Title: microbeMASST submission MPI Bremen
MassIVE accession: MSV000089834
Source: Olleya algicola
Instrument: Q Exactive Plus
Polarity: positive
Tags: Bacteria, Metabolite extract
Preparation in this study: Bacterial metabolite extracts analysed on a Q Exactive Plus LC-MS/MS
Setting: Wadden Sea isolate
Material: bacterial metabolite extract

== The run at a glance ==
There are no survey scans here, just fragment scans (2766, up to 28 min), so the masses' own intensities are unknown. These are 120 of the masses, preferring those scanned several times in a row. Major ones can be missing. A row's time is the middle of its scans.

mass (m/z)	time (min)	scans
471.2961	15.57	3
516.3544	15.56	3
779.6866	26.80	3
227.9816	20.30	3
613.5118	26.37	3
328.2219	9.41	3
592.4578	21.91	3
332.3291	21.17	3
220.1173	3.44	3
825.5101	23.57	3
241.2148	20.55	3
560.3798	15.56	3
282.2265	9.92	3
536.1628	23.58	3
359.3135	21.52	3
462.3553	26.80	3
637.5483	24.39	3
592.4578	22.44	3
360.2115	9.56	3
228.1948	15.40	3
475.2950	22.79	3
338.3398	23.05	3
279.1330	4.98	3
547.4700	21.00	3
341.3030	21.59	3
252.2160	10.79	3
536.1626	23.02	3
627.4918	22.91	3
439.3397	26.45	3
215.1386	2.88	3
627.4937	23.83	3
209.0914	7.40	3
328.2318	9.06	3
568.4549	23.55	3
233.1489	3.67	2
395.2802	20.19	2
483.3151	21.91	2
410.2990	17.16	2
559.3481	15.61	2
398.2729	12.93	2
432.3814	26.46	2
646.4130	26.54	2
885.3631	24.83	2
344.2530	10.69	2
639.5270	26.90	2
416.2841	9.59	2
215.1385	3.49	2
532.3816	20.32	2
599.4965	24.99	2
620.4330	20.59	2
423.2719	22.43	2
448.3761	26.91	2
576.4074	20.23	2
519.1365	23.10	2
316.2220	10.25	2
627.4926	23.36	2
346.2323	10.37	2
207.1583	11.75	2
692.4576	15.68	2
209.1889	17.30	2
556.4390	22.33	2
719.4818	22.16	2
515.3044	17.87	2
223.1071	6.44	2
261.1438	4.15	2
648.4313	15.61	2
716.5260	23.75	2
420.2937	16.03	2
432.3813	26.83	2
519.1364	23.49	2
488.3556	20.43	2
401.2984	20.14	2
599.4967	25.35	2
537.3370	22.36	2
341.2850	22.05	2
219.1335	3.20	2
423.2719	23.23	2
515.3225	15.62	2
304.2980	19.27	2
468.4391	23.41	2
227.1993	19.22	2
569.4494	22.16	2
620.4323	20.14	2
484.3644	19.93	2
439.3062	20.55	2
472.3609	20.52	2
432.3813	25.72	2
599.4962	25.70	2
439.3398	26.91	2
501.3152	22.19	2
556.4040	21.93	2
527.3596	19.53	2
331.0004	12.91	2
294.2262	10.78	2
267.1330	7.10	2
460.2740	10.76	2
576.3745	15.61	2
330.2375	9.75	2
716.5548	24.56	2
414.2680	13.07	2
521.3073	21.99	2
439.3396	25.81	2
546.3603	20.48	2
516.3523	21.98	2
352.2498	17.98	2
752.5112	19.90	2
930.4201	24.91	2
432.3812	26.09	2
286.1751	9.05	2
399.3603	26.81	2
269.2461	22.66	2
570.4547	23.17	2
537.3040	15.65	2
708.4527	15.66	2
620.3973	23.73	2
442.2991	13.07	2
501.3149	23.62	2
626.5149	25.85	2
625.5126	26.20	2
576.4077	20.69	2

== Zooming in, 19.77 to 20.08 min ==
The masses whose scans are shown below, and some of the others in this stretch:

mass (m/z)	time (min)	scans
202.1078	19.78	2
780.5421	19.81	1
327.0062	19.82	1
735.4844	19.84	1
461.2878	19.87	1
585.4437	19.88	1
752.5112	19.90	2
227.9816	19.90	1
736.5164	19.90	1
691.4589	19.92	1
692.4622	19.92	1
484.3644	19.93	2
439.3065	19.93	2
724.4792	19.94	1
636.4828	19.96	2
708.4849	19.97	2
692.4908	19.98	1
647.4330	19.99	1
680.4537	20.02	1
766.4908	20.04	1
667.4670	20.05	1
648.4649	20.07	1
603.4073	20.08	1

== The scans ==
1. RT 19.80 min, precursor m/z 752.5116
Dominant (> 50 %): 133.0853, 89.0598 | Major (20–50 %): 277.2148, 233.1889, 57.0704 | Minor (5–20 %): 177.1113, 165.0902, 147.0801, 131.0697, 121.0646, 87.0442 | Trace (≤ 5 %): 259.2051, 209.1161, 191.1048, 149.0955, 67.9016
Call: [M+NH4]+ of C38H70O13, probably CC(C)(C)CC(C)(C)c1ccc(OCCOCCOCCOCCOCCOCCOCCOCCOCCOCCOCCOCCO)cc1. Likely class: Benzene and substituted derivatives.
Assigned peaks: m/z 277.2148 C18H29O2+ | m/z 233.1889 C16H25O+ | m/z 177.1113 C8H17O4+ | m/z 165.0902 C10H13O2+ | m/z 147.0801 C10H11O+ | m/z 133.0853 C6H13O3+ | m/z 131.0697 C6H11O3+ | m/z 121.0646 C8H9O+ | m/z 89.0598 C4H9O2+ | m/z 87.0442 C4H7O2+ | m/z 57.0704 C4H9+
Candidates for C38H70O13 [M+NH4]+, with the chance of each: CC(C)(C)CC(C)(C)c1ccc(OCCOCCOCCOCCOCCOCCOCCOCCOCCOCCOCCOCCO)cc1, p=75% | CCCCCCCCc1ccc(OCCOCCOCCOCCOCCOCCOCCOCCOCCOCCOCCOCCO)cc1, p=4% | none of these, p=21%

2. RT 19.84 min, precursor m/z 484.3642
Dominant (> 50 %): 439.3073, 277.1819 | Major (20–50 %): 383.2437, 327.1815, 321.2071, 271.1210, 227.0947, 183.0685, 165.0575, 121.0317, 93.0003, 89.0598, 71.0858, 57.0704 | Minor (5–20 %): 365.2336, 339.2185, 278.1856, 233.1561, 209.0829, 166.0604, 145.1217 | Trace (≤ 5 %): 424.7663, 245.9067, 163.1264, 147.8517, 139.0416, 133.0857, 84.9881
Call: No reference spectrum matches. No confident formula. Mass differences fit C2H7N to 439.3073. Small ions: 89.0598 C4H9O2+, 71.0858 C5H11+, 57.0704 C4H9+. Possible markers: 89.0598 (polyethylene glycol unit).

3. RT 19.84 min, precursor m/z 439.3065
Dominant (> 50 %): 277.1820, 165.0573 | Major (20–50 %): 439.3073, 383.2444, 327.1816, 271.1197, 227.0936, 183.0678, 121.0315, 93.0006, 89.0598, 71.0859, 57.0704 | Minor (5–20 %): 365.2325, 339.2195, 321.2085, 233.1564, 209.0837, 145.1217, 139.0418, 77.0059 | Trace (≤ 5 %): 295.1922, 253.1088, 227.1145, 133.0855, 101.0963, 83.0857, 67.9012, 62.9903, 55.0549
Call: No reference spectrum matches. Ranked ion formulas (unconfirmed): C22H47O6S+ 0.13. Mass differences fit C4H8 to 383.2444. Small ions: 89.0598 C4H9O2+, 71.0859 C5H11+, 57.0704 C4H9+. Possible markers: 89.0598 (polyethylene glycol unit).

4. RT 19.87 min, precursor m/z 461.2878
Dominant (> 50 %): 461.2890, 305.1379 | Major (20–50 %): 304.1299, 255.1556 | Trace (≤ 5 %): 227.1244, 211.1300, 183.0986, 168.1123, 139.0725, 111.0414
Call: Best ion formula, uncertain: C22H46NaO6S+.
Assigned peaks: m/z 461.2890 precursor | m/z 305.1379 C12H26NaO5S+ | m/z 255.1556 C12H24NaO4+ | m/z 227.1244 C10H20NaO4+ | m/z 211.1300 C10H20NaO3+ | m/z 139.0725 C6H12NaO2+ | m/z 111.0414 C4H8NaO2+

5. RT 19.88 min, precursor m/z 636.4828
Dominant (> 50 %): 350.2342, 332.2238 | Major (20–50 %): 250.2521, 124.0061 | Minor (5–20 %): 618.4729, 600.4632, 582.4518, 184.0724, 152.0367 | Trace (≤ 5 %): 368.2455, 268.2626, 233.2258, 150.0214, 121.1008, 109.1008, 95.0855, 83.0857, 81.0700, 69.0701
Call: Best ion formula, uncertain: C34H70NO7S+.
Assigned peaks: m/z 618.4729 C34H68NO6S+ (H2O lost) | m/z 600.4632 C34H66NO5S+ (2 H2O lost) | m/z 582.4518 C34H64NO4S+ (3 H2O lost) | m/z 368.2455 C17H38NO5S+ | m/z 350.2342 C17H36NO4S+ | m/z 332.2238 C17H34NO3S+ | m/z 250.2521 C17H32N+ | m/z 152.0367 C4H10NO3S+ | m/z 124.0061 C2H6NO3S+ | m/z 95.0855 C7H11+ | m/z 83.0857 C6H11+ | m/z 81.0700 C6H9+ | m/z 69.0701 C5H9+

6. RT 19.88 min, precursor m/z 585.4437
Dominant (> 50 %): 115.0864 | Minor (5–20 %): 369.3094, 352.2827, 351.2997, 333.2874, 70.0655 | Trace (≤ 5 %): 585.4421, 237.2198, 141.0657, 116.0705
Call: C32H61N2O7+; most likely C32H60N2O7 as [M+H]+. No structure assigned.
Assigned peaks: m/z 585.4421 precursor | m/z 369.3094 C21H41N2O3+ | m/z 352.2827 C21H38NO3+ | m/z 351.2997 C21H39N2O2+ | m/z 237.2198 C16H29O+ | m/z 116.0705 C5H10NO2+ | m/z 115.0864 C5H11N2O+ | m/z 70.0655 C4H8N+

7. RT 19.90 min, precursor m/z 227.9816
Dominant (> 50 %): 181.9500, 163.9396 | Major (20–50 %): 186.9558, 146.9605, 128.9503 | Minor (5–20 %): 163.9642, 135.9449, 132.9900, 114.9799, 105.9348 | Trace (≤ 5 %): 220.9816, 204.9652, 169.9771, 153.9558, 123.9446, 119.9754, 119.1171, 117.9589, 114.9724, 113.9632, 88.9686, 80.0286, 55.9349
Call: Likely inorganic or metal-containing ion.

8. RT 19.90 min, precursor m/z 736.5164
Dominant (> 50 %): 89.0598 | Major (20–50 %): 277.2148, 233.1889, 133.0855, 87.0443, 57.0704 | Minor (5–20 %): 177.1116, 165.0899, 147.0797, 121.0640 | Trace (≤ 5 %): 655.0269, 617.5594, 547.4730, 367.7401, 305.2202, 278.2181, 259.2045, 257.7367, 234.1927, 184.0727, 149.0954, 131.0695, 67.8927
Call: Best ion formula, uncertain: C38H74NO12+.
Assigned peaks: m/z 277.2148 C18H29O2+ | m/z 259.2045 C18H27O+ | m/z 233.1889 C16H25O+ | m/z 177.1116 C8H17O4+ | m/z 165.0899 C10H13O2+ | m/z 147.0797 C10H11O+ | m/z 133.0855 C6H13O3+ | m/z 121.0640 C8H9O+ | m/z 89.0598 C4H9O2+ | m/z 87.0443 C4H7O2+ | m/z 57.0704 C4H9+
Candidates for C38H70O12 [M+NH4]+, with the chance of each: CCOCCOCCOCCOCCOCCOCCOCCOCCOCCOCCOCCOc1ccc(C(C)(C)CC(C)(C)C)cc1 (in silico), p=17% | none of these, p=83%

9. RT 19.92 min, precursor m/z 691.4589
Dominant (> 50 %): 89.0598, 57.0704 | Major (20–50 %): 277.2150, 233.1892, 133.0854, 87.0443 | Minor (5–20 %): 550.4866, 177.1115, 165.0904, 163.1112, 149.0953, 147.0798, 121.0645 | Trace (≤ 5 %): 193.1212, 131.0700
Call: Tentatively Octoxynol-11, CC(C)(C)CC(C)(C)c1ccc(OCCOCCOCCOCCOCCOCCOCCOCCOCCOCCOCCO)cc1 (C36H66O12, [M+H]+). Likely class: Benzene and substituted derivatives.
Assigned peaks: m/z 277.2150 C18H29O2+ | m/z 233.1892 C16H25O+ | m/z 177.1115 C8H17O4+ | m/z 165.0904 C10H13O2+ | m/z 163.1112 C11H15O+ | m/z 149.0953 C10H13O+ | m/z 147.0798 C10H11O+ | m/z 133.0854 C6H13O3+ | m/z 121.0645 C8H9O+ | m/z 89.0598 C4H9O2+ | m/z 87.0443 C4H7O2+ | m/z 57.0704 C4H9+
Candidates for C36H66O12 [M+H]+, with the chance of each: Octoxynol-11, CC(C)(C)CC(C)(C)c1ccc(OCCOCCOCCOCCOCCOCCOCCOCCOCCOCCOCCO)cc1, p=53% | CCCCCCCCc1ccc(OCCOCCOCCOCCOCCOCCOCCOCCOCCOCCOCCO)cc1, p=5% | none of these, p=42%

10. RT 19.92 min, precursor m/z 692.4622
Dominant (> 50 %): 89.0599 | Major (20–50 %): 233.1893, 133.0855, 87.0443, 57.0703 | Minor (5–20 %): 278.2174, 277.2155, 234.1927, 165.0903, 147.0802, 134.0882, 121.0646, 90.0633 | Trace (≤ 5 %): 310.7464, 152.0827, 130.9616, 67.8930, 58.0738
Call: Best ion formula, uncertain: C36H67O12+. The selected precursor is its M+1 isotope peak.

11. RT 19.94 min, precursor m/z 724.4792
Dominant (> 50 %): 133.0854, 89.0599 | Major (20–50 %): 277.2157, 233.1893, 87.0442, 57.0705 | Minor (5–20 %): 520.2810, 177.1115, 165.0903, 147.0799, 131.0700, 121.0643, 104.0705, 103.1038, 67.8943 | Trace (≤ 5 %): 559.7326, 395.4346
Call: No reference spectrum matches. No confident formula. Small ions: 104.0705 C4H10NO2+, 89.0599 C4H9O2+, 87.0442 C4H7O2+, 57.0705 C4H9+. Possible markers: 89.0599 (polyethylene glycol unit).

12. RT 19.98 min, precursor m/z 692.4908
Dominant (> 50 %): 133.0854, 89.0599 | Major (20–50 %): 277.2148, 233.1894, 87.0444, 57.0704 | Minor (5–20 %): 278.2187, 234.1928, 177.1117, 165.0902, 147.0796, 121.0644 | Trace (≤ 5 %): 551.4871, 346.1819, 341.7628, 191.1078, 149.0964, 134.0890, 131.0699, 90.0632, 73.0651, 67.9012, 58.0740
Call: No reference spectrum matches. No confident formula. Small ions: 89.0599 C4H9O2+, 87.0444 C4H7O2+, 57.0704 C4H9+. Possible markers: 89.0599 (polyethylene glycol unit).

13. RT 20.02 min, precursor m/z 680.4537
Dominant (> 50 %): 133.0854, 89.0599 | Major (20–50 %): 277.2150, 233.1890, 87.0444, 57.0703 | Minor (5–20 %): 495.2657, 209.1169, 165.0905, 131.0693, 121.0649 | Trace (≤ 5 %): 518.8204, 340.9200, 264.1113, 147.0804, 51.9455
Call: Best ion formula, uncertain: C34H66NO12+.
Assigned peaks: m/z 277.2150 C18H29O2+ | m/z 233.1890 C16H25O+ | m/z 209.1169 C12H17O3+ | m/z 165.0905 C10H13O2+ | m/z 147.0804 C10H11O+ | m/z 133.0854 C6H13O3+ | m/z 131.0693 C6H11O3+ | m/z 121.0649 C8H9O+ | m/z 89.0599 C4H9O2+ | m/z 87.0444 C4H7O2+ | m/z 57.0703 C4H9+

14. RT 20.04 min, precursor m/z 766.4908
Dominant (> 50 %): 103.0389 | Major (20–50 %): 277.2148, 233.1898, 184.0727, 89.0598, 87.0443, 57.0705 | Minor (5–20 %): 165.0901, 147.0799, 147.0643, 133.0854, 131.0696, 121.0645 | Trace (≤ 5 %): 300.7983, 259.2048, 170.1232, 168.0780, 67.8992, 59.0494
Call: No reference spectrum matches. No confident formula. Small ions: 103.0389 C4H7O3+, 89.0598 C4H9O2+, 87.0443 C4H7O2+, 57.0705 C4H9+. Possible markers: 89.0598 (polyethylene glycol unit).

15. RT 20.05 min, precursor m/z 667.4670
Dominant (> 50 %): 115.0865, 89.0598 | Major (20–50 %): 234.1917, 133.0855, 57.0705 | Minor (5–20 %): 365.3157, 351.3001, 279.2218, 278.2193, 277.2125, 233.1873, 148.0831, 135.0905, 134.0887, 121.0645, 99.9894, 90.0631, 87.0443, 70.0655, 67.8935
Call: Best ion formula, uncertain: C35H68N2NaO6S+. This ion alone may not settle the call.
Assigned peaks: m/z 233.1873 C14H26NaO+ | m/z 121.0645 C8H9O+ | m/z 115.0865 C5H11N2O+ | m/z 87.0443 C4H7O2+ | m/z 70.0655 C4H8N+ | m/z 57.0705 C4H9+

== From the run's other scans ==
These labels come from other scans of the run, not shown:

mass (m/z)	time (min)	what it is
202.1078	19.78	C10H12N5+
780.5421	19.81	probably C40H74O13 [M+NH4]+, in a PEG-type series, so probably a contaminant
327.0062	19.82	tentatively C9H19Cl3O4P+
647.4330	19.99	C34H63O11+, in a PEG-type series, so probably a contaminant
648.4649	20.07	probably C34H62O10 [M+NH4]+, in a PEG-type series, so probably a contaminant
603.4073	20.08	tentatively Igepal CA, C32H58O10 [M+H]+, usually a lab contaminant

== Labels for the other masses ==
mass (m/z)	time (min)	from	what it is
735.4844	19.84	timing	probably [M+H]+ of the molecule that gives 752.5112 (C38H70O13), usually a lab contaminant
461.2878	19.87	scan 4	tentatively C22H46NaO6S+
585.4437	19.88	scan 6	probably C32H60N2O7 [M+H]+
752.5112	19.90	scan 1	likely CC(C)(C)CC(C)(C)c1ccc(OCCOCCOCCOCCOCCOCCOCCOCCOCCOCCOCCOCCO)cc1, C38H70O13 [M+NH4]+, usually a lab contaminant
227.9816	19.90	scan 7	probably an inorganic or metal-containing ion
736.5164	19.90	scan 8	tentatively C38H74NO12+, in a PEG-type series, so probably a contaminant
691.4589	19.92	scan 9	tentatively Octoxynol-11, C36H66O12 [M+H]+, usually a lab contaminant
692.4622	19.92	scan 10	perhaps an isotope peak of C36H67O12+
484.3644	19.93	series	likely a PEG-type polymer or detergent, in a series 44.026 Da apart in neutral mass
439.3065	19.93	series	likely a PEG-type polymer or detergent, in a series 44.026 Da apart in neutral mass
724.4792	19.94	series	likely a PEG-type polymer or detergent, in a series 44.026 Da apart in neutral mass
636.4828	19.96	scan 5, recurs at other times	tentatively C34H70NO7S+ (perhaps background, or a peak's tail)
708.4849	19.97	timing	probably [M+NH4]+ of the molecule that gives 691.4589 (tentatively Octoxynol-11), usually a lab contaminant
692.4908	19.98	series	likely a PEG-type polymer or detergent, in a series 44.026 Da apart in neutral mass
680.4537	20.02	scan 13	tentatively C34H66NO12+, in a PEG-type series, so probably a contaminant
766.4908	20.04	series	likely a PEG-type polymer or detergent, in a series 44.026 Da apart in neutral mass
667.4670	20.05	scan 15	tentatively C35H68N2NaO6S+

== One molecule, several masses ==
- At 19.90 min, 2 masses probably come from one molecule, likely CC(C)(C)CC(C)(C)c1ccc(OCCOCCOCCOCCOCCOCCOCCOCCOCCOCCOCCOCCO)cc1 (C38H70O13), usually a lab contaminant: 752.5112 [M+NH4]+ and 735.4844 [M+H]+.
- At 19.92 min, 2 masses probably come from one molecule, tentatively Octoxynol-11 (C36H66O12), usually a lab contaminant: 691.4589 [M+H]+ and 708.4849 [M+NH4]+.